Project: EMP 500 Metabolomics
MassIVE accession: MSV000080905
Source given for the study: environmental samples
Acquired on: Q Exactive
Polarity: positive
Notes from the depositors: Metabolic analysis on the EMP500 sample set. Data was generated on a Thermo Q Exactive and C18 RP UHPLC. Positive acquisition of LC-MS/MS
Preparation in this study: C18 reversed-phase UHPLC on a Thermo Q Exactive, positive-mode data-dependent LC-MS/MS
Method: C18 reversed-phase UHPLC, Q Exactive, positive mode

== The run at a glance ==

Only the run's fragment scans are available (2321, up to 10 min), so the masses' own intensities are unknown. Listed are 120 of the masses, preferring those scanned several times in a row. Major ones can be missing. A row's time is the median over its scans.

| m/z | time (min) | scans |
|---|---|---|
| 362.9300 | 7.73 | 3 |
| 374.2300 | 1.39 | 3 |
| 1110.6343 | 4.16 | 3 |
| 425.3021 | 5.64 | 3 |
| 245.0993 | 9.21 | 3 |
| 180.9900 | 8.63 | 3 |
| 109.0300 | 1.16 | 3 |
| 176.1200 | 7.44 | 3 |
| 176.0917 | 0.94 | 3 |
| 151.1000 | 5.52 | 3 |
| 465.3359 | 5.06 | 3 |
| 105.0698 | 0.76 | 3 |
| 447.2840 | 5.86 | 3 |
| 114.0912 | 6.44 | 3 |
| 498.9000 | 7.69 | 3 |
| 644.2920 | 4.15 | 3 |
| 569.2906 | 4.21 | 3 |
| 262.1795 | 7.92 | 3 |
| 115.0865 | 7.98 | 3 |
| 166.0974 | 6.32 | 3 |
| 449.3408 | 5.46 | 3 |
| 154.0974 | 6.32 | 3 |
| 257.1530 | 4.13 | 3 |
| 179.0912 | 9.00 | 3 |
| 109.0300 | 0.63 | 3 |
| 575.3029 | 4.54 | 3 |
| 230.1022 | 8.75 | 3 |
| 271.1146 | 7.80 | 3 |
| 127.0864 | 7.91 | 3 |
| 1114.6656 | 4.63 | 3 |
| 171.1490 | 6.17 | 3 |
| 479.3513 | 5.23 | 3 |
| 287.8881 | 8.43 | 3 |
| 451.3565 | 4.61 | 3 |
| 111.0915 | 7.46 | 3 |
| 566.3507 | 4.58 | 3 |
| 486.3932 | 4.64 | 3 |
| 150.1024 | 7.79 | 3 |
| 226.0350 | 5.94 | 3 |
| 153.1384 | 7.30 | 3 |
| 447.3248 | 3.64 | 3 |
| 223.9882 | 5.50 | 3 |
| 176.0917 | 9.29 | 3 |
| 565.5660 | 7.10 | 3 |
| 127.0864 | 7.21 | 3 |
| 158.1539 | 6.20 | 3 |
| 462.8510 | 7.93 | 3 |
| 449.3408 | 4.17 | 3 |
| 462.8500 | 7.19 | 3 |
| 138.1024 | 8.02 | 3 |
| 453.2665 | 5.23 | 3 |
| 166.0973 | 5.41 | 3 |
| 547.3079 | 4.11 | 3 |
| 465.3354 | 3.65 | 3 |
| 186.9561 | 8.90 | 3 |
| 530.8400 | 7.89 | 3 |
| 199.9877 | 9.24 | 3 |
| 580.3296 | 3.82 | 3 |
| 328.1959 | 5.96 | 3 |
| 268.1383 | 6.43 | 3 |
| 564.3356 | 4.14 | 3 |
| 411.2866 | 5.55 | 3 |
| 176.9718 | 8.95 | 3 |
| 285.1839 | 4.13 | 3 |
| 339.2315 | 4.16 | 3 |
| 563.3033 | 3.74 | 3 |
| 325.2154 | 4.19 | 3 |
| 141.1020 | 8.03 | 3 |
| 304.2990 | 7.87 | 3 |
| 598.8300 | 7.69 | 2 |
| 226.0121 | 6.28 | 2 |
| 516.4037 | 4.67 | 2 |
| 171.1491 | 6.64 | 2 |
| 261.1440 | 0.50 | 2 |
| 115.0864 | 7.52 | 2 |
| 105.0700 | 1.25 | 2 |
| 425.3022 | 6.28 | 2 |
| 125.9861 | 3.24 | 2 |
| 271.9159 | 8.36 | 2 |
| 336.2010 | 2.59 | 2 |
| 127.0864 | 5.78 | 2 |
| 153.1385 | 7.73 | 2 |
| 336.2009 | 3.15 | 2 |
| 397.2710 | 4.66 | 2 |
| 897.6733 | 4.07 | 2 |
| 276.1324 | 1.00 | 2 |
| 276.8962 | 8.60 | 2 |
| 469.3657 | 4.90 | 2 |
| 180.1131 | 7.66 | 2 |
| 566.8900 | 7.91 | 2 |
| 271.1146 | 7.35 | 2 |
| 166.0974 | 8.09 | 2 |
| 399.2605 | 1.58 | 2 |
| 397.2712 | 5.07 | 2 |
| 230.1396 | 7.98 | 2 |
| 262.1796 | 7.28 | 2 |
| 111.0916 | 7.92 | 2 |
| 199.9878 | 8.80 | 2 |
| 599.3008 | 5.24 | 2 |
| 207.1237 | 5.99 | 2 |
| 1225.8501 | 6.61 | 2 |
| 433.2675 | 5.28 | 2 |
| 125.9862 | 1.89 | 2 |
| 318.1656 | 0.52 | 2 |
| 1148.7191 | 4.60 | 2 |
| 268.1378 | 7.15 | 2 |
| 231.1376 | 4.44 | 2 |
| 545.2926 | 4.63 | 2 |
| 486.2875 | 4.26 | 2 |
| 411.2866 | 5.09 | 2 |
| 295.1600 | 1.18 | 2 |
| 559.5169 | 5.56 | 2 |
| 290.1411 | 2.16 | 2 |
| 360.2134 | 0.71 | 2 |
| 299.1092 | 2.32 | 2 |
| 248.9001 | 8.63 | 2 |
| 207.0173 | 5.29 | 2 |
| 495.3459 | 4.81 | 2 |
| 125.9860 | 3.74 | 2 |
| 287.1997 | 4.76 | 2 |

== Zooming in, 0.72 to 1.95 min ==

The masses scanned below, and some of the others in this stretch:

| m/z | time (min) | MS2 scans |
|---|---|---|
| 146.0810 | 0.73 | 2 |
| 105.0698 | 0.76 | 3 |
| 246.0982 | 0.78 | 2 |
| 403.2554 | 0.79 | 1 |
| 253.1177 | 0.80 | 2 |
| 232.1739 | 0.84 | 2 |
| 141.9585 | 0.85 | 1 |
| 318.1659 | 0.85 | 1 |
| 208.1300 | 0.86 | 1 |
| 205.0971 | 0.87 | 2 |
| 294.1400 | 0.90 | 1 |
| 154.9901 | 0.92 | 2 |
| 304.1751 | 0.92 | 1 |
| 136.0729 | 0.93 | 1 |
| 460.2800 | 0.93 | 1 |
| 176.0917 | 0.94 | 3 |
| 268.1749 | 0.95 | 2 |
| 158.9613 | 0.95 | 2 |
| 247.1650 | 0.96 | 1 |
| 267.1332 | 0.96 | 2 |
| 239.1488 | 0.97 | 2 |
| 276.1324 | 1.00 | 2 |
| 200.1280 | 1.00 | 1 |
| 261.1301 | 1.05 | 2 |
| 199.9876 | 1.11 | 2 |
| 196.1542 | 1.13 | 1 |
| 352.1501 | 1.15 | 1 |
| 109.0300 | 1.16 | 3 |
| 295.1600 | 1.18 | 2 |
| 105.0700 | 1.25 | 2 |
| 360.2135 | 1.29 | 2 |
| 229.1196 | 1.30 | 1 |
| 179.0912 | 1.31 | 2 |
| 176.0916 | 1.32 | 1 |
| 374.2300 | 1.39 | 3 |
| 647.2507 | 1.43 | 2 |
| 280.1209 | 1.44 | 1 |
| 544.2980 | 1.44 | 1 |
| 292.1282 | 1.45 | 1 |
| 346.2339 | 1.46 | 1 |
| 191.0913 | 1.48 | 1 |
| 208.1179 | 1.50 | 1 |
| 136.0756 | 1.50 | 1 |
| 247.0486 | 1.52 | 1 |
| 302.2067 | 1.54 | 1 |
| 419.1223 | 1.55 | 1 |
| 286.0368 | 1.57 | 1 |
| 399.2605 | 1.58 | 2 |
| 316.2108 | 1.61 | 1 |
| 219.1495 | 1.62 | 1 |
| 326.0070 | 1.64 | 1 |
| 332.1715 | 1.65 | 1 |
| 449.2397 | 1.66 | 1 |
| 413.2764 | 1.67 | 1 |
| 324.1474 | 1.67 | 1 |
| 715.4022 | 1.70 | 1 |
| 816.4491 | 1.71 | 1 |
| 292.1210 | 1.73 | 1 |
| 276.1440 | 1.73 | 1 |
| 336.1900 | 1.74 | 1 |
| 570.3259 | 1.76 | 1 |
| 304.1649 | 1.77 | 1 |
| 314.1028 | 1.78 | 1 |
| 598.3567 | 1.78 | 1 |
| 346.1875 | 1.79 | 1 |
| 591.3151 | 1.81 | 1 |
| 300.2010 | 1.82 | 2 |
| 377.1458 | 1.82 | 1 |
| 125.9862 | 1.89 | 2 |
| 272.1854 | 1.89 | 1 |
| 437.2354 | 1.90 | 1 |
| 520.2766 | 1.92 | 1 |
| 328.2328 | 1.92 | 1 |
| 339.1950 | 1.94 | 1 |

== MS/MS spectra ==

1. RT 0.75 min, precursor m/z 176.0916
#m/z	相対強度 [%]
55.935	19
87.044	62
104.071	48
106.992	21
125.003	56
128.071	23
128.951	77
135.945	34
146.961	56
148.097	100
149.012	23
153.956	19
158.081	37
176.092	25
Tentative composition C7H14NO4+. Some main peaks are unassigned, so the spectrum may be mixed.

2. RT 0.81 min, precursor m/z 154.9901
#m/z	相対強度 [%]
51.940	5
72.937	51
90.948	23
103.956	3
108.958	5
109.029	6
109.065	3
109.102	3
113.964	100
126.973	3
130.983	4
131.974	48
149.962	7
Likely inorganic or metal-containing ion. (p = 0.80)

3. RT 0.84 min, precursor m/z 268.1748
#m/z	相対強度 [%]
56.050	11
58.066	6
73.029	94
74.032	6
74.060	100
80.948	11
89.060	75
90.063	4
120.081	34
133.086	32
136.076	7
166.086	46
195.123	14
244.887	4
C11H26NO6+; most likely C11H25NO6 as [M+H]+. No structure assigned. (p = 0.74).
Ranked candidates for C11H25NO6 [M+H]+:
- NCOCCOCCOCCOCCOCCO (in silico), p=0.17
- none of these, p=0.83
Peaks:
- 56.050 C3H6N+
- 58.066 C3H8N+
- 73.029 C3H5O2+
- 74.060 C3H8NO+ (loss of C8H18O5)
- 89.060 C4H9O2+ (loss of C7H17NO4)
- 120.081 C8H10N+
- 133.086 C6H13O3+ (loss of C5H13NO3)
- 136.076 C8H10NO+
- 166.086 C9H12NO2+
- 195.123 C8H19O5+ (loss of C3H7NO)

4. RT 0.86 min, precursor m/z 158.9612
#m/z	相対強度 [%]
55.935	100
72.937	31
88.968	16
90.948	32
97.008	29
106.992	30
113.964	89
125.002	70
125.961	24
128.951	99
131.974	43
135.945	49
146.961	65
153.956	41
Likely inorganic or metal-containing ion. (p = 0.80)

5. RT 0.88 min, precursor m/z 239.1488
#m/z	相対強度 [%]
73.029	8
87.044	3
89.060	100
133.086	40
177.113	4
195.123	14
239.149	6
[M+H]+ of C10H22O6, probably pentaethylene glycol, OCCOCCOCCOCCOCCO. (p = 0.88). Likely class: Organooxygen compounds.
Ranked candidates for C10H22O6 [M+H]+:
- pentaethylene glycol, OCCOCCOCCOCCOCCO, p=0.88
- none of these, p=0.12
Peaks:
- 73.029 C3H5O2+
- 89.060 C4H9O2+ from *CCOCCO
- 133.086 C6H13O3+ from *CCOCCOCCO
- 195.123 C8H19O5+ (loss of C2H4O)
- 239.149 C10H23O6+ precursor

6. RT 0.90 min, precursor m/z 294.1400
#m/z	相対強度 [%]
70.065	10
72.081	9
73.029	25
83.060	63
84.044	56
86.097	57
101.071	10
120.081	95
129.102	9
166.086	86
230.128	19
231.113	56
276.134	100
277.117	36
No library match. No formula scored well. Low-mass fragments fit 101.071 C4H9N2O+, 86.097 C5H12N+, 84.044 C4H6NO+, 83.060 C4H7N2+, 73.029 C3H5O2+, 72.081 C4H10N+, 70.065 C4H8N+. Commonly read as 86.097 (leucine or isoleucine immonium), 84.044 (glutamate or glutamine fragment), though other structures fit.

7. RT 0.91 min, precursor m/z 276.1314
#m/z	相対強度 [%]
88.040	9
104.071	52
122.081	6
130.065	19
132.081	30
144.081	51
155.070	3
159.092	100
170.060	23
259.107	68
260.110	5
C14H18N3O3+; most likely C14H17N3O3 as [M+H]+. No structure assigned. (p = 0.76).
Ranked candidates for C14H17N3O3 [M+H]+:
- tryptophylalanine, CC(NC(=O)C(N)Cc1c[nH]c2ccccc12)C(=O)O, p=0.30
- none of these, p=0.70
Peaks:
- 88.040 C3H6NO2+ (loss of C11H12N2O)
- 104.071 C4H10NO2+ (loss of C10H8N2O)
- 122.081 C4H12NO3+ (loss of C10H6N2)
- 130.065 C9H8N+ (loss of C5H10N2O3)
- 132.081 C9H10N+ (loss of C5H8N2O3)
- 144.081 C10H10N+ (loss of C4H8N2O3)
- 159.092 C10H11N2+ (loss of C4H7NO3)
- 170.060 C11H8NO+ (loss of C3H10N2O2)
- 259.107 C14H15N2O3+ (loss of NH3)

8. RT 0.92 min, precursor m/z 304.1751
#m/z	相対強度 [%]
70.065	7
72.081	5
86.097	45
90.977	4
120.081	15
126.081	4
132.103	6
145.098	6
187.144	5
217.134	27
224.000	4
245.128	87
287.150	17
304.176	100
Tentatively N=C(N)NCCCC1NC(=O)C(Cc2ccccc2)NC1=O or a related isomer (C15H21N5O2, [M+H]+). This scan alone may not settle the call. (p = 0.56).
Peaks:
- 70.065 C4H8N+
- 72.081 C4H10N+
- 86.097 C5H12N+
- 120.081 C8H10N+ (loss of C7H12N4O2)
- 132.103 C6H14NO2+ (loss of C9H8N4)
- 145.098 C6H13N2O2+ (loss of C9H9N3)
- 187.144 C9H19N2O2+ (loss of C6H3N3)
- 217.134 C13H17N2O+ (loss of C2H5N3O)
- 245.128 C14H17N2O2+ (loss of CH5N3)
- 287.150 C15H19N4O2+ (loss of NH3)
- 304.176 C15H22N5O2+ precursor

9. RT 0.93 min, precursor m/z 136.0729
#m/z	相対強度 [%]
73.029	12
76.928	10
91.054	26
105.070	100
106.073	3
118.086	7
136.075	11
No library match. No formula scored well.

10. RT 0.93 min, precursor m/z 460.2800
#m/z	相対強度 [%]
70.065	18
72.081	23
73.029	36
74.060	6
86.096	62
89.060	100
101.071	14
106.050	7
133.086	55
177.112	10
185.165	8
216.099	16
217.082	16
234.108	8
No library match. Formula candidates: C25H38N3O5+, score 0.36. Low-mass fragments fit 106.050 C3H8NO3+, 101.071 C4H9N2O+, 89.060 C4H9O2+, 86.096 C5H12N+, 74.060 C3H8NO+, 73.029 C3H5O2+, 72.081 C4H10N+, 70.065 C4H8N+. Commonly read as 89.060 (polyethylene glycol unit), 86.096 (leucine or isoleucine immonium), 70.065 (proline immonium), though other structures fit.

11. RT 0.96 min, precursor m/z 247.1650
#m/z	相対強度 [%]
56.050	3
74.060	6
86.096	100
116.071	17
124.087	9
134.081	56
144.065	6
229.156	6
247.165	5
Level 3: related to the [M+H]+ ion of H-Leu-Ile-OH, CCC(C)C(NC(=O)C(N)CC(C)C)C(=O)O, with +O -CH2 (+1.9793 Da). Ion C11H23N2O4+, neutral C11H22N2O4. The scaffold is a hypothesis.
Peaks:
- 74.060 C3H8NO+ (loss of C8H15NO3)
- 86.096 C5H12N+ (loss of C6H11NO4)
- 116.071 C5H10NO2+ (loss of C6H13NO2)
- 134.081 C5H12NO3+ (loss of C6H11NO)
- 247.165 C11H23N2O4+ precursor

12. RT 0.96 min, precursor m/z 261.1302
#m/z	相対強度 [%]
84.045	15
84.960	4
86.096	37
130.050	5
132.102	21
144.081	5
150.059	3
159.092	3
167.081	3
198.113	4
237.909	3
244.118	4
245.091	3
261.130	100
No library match. No formula scored well.

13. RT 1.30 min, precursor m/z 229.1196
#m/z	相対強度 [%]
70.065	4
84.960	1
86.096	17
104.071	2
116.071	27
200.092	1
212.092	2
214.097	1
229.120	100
C10H17N2O4+; most likely C10H16N2O4 as [M+H]+. No structure assigned. (p = 0.94). Likely class: Carboxylic acids and derivatives.
Ranked candidates for C10H16N2O4 [M+H]+:
- CC(CC(N)=O)C(=O)N1CCCC1C(=O)O, p=0.43
- Hydroxyprolyl-Proline, O=C(O)C1CCCN1C(=O)C1CC(O)CN1, p=0.06
- NC(=O)CCCC(=O)N1CCCC1C(=O)O (in silico), p=0.04
- 1-[(2S)-2-acetamidopropanoyl]pyrrolidine-2-carboxylic acid, CC(=O)NC(C)C(=O)N1CCCC1C(=O)O, p=0.03
- none of these, p=0.44
Peaks:
- 70.065 C4H8N+ (loss of C6H9NO4)
- 86.096 C5H12N+ (loss of C5H5NO4)
- 104.071 C4H10NO2+ (loss of C6H7NO2)
- 116.071 C5H10NO2+ (loss of C5H7NO2)
- 200.092 C9H14NO4+ (loss of CH3N)
- 212.092 C10H14NO4+ (loss of NH3)
- 229.120 C10H17N2O4+ precursor

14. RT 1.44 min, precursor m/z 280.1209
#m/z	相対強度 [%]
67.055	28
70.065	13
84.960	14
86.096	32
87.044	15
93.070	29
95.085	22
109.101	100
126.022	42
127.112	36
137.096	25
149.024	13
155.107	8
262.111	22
C11H22NO5S+; most likely C11H21NO5S as [M+H]+. No structure assigned. (p = 0.82).
Peaks:
- 67.055 C5H7+
- 70.065 C4H8N+
- 86.096 C5H12N+ (loss of C6H10O5S)
- 87.044 C4H7O2+ (loss of C7H15NO3S)
- 93.070 C7H9+
- 95.085 C7H11+ (loss of C4H11NO5S)
- 109.101 C8H13+ (loss of C3H9NO5S)
- 126.022 C2H8NO3S+ (loss of C9H14O2)
- 127.112 C8H15O+ (loss of C3H7NO4S)
- 137.096 C9H13O+
- 149.024 C8H5O3+
- 155.107 C9H15O2+ (loss of C2H7NO3S)
- 262.111 C11H20NO4S+ (loss of H2O)

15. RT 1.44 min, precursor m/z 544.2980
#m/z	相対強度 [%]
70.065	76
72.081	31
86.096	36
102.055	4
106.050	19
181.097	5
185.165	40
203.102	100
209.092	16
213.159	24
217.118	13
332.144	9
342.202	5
C24H42N5O9+; most likely C24H41N5O9 as [M+H]+. No structure assigned. This scan alone may not settle the call. (p = 0.71).
Peaks:
- 70.065 C4H8N+
- 72.081 C4H10N+
- 86.096 C5H12N+
- 106.050 C3H8NO3+
- 181.097 C9H13N2O2+
- 185.165 C10H21N2O+
- 203.102 C8H15N2O4+
- 209.092 C10H13N2O3+
- 213.159 C11H21N2O2+
- 217.118 C9H17N2O4+
- 332.144 C13H22N3O7+
- 342.202 C16H28N3O5+

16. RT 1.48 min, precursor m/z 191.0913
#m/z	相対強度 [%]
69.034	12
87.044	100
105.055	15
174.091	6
C8H15O5+; most likely C8H14O5 as [M+H]+. No structure assigned. (p = 0.96).
Ranked candidates for C8H14O5 [M+H]+:
- CC(O)CC(=O)OC(C)CC(=O)O, p=0.20
- none of these, p=0.80
Peaks:
- 69.034 C4H5O+ (loss of C4H10O4)
- 87.044 C4H7O2+ (loss of C4H8O3)
- 105.055 C4H9O3+ (loss of C4H6O2)

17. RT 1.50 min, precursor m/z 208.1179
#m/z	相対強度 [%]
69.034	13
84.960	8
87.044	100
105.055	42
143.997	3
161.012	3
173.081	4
Comes out with scan 16, and the two masses fit one molecule, C8H14O5, as [M+H]+ there and [M+NH4]+ here. So this ion is probably C8H18NO5+.
Ranked candidates for C8H14O5 [M+NH4]+:
- CC(O)CC(=O)OC(C)CC(=O)O, p=0.18
- 4-hydroxybutanoyl 3-hydroxybutanoate, CC(O)CC(=O)OC(=O)CCCO, p=0.03
- none of these, p=0.79
Peaks:
- 69.034 C4H5O+
- 87.044 C4H7O2+ (loss of C4H11NO3)
- 105.055 C4H9O3+ (loss of C4H9NO2)

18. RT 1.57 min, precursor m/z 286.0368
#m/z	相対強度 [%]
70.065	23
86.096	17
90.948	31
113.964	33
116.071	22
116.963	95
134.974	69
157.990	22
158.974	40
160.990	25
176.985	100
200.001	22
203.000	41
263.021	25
Likely iron adduct ion: FeC10H16NO5+. (p = 0.82)

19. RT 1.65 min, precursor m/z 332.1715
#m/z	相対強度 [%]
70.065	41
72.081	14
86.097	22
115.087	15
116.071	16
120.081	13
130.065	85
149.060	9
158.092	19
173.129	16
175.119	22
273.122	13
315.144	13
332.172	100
C16H22N5O3+; most likely C16H21N5O3 as [M+H]+. No structure assigned. (p = 0.94). Likely class: Carboxylic acids and derivatives.
Ranked candidates for C16H21N5O3 [M+H]+:
- N=C(N)NCCCC(NC(=O)Cc1c[nH]c2ccccc12)C(=O)O (in silico), p=0.22
- none of these, p=0.78
Peaks:
- 70.065 C4H8N+
- 72.081 C4H10N+
- 86.097 C5H12N+
- 115.087 C5H11N2O+
- 116.071 C5H10NO2+
- 120.081 C8H10N+
- 130.065 C9H8N+
- 149.060 C9H9O2+ (loss of C7H13N5O)
- 158.092 C6H12N3O2+ (loss of C10H10N2O)
- 173.129 C8H17N2O2+ (loss of C8H5N3O)
- 175.119 C6H15N4O2+ (loss of C10H7NO)
- 315.144 C16H19N4O3+ (loss of NH3)
- 332.172 C16H22N5O3+ precursor

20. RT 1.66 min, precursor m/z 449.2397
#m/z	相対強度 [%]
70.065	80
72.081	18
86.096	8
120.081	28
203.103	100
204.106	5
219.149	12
C22H33N4O6+; most likely C22H32N4O6 as [M+H]+. No structure assigned. (p = 0.99). Likely class: Polypeptides.
Ranked candidates for C22H32N4O6 [M+H]+:
- CC(C)C(N)C(=O)NC(Cc1ccccc1)C(=O)N1CCCC1C(=O)NC(CO)C(=O)O (in silico), p=0.21
- none of these, p=0.79
Peaks:
- 70.065 C4H8N+
- 72.081 C4H10N+
- 86.096 C5H12N+
- 120.081 C8H10N+
- 203.103 C8H15N2O4+
- 219.149 C13H19N2O+

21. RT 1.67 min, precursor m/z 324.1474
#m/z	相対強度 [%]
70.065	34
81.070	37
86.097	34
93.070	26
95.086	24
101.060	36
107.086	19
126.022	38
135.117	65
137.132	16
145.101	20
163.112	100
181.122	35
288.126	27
Level 4: C13H25NO6S | [M+H]+.
Peaks:
- 70.065 C4H8N+
- 81.070 C6H9+
- 86.097 C5H12N+
- 93.070 C7H9+
- 95.086 C7H11+
- 101.060 C5H9O2+
- 107.086 C8H11+
- 126.022 C2H8NO3S+ (loss of C11H18O3)
- 135.117 C10H15+
- 137.132 C10H17+ (loss of C3H9NO6S)
- 145.101 C11H13+
- 163.112 C11H15O+
- 181.122 C11H17O2+
- 288.126 C13H22NO4S+ (loss of 2 H2O)

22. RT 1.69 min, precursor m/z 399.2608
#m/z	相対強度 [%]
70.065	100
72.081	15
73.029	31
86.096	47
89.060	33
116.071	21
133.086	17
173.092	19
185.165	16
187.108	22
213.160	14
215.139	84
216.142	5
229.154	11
C19H35N4O5+; most likely C19H34N4O5 as [M+H]+. No structure assigned. (p = 0.90). Likely class: Polypeptides.
Ranked candidates for C19H34N4O5 [M+H]+:
- CCC(C)C(NC(=O)C(C)N)C(=O)N1CCCC1C(=O)NC(C(=O)O)C(C)C (in silico), p=0.13
- none of these, p=0.87
Peaks:
- 70.065 C4H8N+
- 72.081 C4H10N+
- 73.029 C3H5O2+
- 86.096 C5H12N+
- 116.071 C5H10NO2+
- 173.092 C7H13N2O3+
- 185.165 C10H21N2O+
- 187.108 C8H15N2O3+
- 213.160 C11H21N2O2+ (loss of C8H14N2O3)
- 215.139 C10H19N2O3+ (loss of C9H16N2O2)
- 229.154 C11H21N2O3+ (loss of C8H14N2O2)

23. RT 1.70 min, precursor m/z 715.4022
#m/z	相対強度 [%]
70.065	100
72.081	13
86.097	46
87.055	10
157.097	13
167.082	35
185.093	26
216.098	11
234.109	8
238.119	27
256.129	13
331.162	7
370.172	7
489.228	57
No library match. No formula scored well. Low-mass fragments fit 167.082 C8H11N2O2+, 87.055 C3H7N2O+, 86.097 C5H12N+, 72.081 C4H10N+, 70.065 C4H8N+. Commonly read as 86.097 (leucine or isoleucine immonium), 70.065 (proline immonium), though other structures fit.

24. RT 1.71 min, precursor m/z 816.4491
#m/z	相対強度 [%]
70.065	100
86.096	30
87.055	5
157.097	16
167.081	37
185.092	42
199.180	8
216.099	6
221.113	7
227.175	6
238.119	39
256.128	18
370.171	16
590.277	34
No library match. No formula scored well. Low-mass fragments fit 86.096 C5H12N+, 70.065 C4H8N+. Commonly read as 86.096 (leucine or isoleucine immonium), 70.065 (proline immonium), though other structures fit.

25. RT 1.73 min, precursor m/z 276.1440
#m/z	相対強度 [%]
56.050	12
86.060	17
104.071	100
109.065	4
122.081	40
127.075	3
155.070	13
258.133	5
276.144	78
Tentative composition C12H22NO6+. (p = 0.78).
Peaks:
- 56.050 C3H6N+
- 86.060 C4H8NO+ (loss of C8H14O5)
- 104.071 C4H10NO2+ (loss of C8H12O4)
- 109.065 C7H9O+ (loss of C5H13NO5)
- 122.081 C4H12NO3+ (loss of C8H10O3)
- 155.070 C8H11O3+ (loss of C4H11NO3)
- 258.133 C12H20NO5+ (loss of H2O)
- 276.144 C12H22NO6+ precursor

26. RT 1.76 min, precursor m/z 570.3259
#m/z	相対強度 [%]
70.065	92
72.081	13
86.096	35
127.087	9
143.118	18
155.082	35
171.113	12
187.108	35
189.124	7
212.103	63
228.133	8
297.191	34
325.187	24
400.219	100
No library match. No formula scored well. Low-mass fragments fit 171.113 C8H15N2O2+, 155.082 C7H11N2O2+, 143.118 C7H15N2O+, 127.087 C6H11N2O+, 86.096 C5H12N+, 72.081 C4H10N+, 70.065 C4H8N+. Commonly read as 86.096 (leucine or isoleucine immonium), 70.065 (proline immonium), though other structures fit.

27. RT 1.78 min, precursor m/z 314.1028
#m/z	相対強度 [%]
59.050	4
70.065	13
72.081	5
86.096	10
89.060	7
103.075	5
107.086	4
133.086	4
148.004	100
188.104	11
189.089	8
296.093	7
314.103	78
C12H21NNaO5S+; most likely C12H21NO5S as [M+Na]+. No structure assigned. (p = 0.96).
Peaks:
- 70.065 C4H8N+
- 72.081 C4H10N+
- 86.096 C5H12N+
- 89.060 C4H9O2+
- 103.075 C5H11O2+
- 188.104 C10H15NNaO+ (loss of C2H6O4S)
- 189.089 C10H14NaO2+ (loss of C2H7NO3S)
- 296.093 C12H19NNaO4S+ (loss of H2O)
- 314.103 C12H21NNaO5S+ precursor

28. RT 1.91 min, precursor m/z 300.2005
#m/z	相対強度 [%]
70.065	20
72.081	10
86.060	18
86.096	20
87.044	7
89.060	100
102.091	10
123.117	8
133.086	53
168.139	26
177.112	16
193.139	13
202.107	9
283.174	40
Ion formula C12H30NO7+; adduct and structure open. (p = 1.00). Likely class: Organooxygen compounds.
Peaks:
- 87.044 C4H7O2+
- 89.060 C4H9O2+
- 123.117 C9H15+
- 133.086 C6H13O3+
- 168.139 C10H18NO+
- 202.107 C9H16NO4+
- 283.174 C12H27O7+ (loss of NH3)

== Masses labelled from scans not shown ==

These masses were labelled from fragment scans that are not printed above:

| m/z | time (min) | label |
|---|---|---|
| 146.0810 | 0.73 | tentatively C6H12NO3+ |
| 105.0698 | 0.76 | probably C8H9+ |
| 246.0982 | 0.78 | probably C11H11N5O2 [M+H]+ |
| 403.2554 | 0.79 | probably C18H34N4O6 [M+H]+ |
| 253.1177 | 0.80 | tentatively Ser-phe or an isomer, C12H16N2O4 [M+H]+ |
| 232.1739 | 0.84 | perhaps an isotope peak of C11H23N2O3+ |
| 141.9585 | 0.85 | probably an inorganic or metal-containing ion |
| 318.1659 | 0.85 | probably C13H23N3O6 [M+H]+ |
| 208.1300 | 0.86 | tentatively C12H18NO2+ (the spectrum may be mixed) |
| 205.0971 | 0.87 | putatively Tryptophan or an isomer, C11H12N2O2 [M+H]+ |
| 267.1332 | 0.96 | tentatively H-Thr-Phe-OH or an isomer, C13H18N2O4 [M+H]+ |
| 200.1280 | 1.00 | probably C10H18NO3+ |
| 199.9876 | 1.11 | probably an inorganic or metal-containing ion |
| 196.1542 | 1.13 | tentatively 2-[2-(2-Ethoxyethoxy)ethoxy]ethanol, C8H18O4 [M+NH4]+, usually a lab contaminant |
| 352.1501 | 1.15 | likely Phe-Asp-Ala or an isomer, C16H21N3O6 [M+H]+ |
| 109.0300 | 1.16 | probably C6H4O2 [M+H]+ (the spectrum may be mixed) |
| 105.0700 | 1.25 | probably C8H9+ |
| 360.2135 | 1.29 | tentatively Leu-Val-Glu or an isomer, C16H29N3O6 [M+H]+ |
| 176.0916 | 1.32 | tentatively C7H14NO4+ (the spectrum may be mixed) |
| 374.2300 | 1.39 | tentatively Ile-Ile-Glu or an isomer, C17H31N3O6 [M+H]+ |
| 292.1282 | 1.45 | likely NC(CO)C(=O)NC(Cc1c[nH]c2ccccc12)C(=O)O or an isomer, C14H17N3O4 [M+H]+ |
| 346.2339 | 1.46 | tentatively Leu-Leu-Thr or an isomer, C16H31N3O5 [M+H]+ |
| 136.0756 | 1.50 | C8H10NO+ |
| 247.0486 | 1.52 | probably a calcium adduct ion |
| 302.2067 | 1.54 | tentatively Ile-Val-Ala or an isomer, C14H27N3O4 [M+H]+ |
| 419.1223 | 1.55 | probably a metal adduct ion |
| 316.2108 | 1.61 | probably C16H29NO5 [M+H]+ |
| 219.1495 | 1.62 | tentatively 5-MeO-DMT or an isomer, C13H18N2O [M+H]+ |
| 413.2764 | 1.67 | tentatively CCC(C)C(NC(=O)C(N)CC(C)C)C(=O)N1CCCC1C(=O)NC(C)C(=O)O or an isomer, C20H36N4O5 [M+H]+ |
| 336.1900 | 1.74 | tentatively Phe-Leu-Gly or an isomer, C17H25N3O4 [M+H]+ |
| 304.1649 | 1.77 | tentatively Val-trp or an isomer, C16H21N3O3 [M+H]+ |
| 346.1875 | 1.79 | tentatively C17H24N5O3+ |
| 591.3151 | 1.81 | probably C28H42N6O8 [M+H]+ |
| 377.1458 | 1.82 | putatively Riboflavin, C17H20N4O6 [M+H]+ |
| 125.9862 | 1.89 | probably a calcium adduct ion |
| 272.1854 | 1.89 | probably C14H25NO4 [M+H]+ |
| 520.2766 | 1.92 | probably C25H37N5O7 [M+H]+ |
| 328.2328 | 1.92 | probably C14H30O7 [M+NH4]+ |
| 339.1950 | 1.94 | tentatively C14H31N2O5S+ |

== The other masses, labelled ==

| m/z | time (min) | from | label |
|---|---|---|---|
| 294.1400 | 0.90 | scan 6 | unknown |
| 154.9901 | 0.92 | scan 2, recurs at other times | probably an inorganic or metal-containing ion (perhaps background, or a peak's tail) |
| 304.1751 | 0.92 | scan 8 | tentatively N=C(N)NCCCC1NC(=O)C(Cc2ccccc2)NC1=O or an isomer, C15H21N5O2 [M+H]+ |
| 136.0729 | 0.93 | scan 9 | unknown |
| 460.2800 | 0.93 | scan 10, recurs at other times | unknown (perhaps background, or a peak's tail) |
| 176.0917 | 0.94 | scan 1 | tentatively C7H14NO4+ (the spectrum may be mixed) |
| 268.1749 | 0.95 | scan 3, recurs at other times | probably C11H25NO6 [M+H]+ (perhaps background, or a peak's tail) |
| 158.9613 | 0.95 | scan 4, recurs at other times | probably an inorganic or metal-containing ion (perhaps background, or a peak's tail) |
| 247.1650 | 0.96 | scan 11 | probably C11H22N2O4 [M+H]+ |
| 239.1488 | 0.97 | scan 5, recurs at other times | likely pentaethylene glycol, C10H22O6 [M+H]+, usually a lab contaminant (perhaps background, or a peak's tail) |
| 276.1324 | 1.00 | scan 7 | probably C14H17N3O3 [M+H]+ |
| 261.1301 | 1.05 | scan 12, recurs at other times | unknown (perhaps background, or a peak's tail) |
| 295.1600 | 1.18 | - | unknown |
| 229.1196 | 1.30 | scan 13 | probably C10H16N2O4 [M+H]+ |
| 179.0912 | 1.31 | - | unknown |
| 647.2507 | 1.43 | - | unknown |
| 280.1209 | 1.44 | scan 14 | probably C11H21NO5S [M+H]+ |
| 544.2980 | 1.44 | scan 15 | probably C24H41N5O9 [M+H]+ |
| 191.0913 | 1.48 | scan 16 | probably C8H14O5 [M+H]+ |
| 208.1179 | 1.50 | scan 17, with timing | probably [M+NH4]+ of the molecule that gives 191.0913 (C8H14O5) |
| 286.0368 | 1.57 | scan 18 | probably an iron adduct ion |
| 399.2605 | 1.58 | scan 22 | probably C19H34N4O5 [M+H]+ |
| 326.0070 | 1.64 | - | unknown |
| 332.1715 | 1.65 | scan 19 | probably C16H21N5O3 [M+H]+ |
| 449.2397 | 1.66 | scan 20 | probably C22H32N4O6 [M+H]+ |
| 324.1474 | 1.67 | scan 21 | probably C13H25NO6S [M+H]+ |
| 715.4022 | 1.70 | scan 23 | unknown |
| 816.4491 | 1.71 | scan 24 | unknown |
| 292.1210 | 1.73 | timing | probably [M+H]+ of the molecule that gives 314.1028 (C12H21NO5S) |
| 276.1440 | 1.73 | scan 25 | tentatively C12H22NO6+ |
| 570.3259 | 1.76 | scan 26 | unknown |
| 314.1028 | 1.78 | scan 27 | probably C12H21NO5S [M+Na]+ |
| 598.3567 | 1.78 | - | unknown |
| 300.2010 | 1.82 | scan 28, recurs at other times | C12H30NO7+ (perhaps background, or a peak's tail) |
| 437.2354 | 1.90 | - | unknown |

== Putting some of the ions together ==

- At 1.48 min, 2 masses probably come from one molecule, C8H14O5: 191.0913 [M+H]+ and 208.1179 [M+NH4]+.
- At 1.78 min, 2 masses probably come from one molecule, C12H21NO5S: 314.1028 [M+Na]+ and 292.1210 [M+H]+.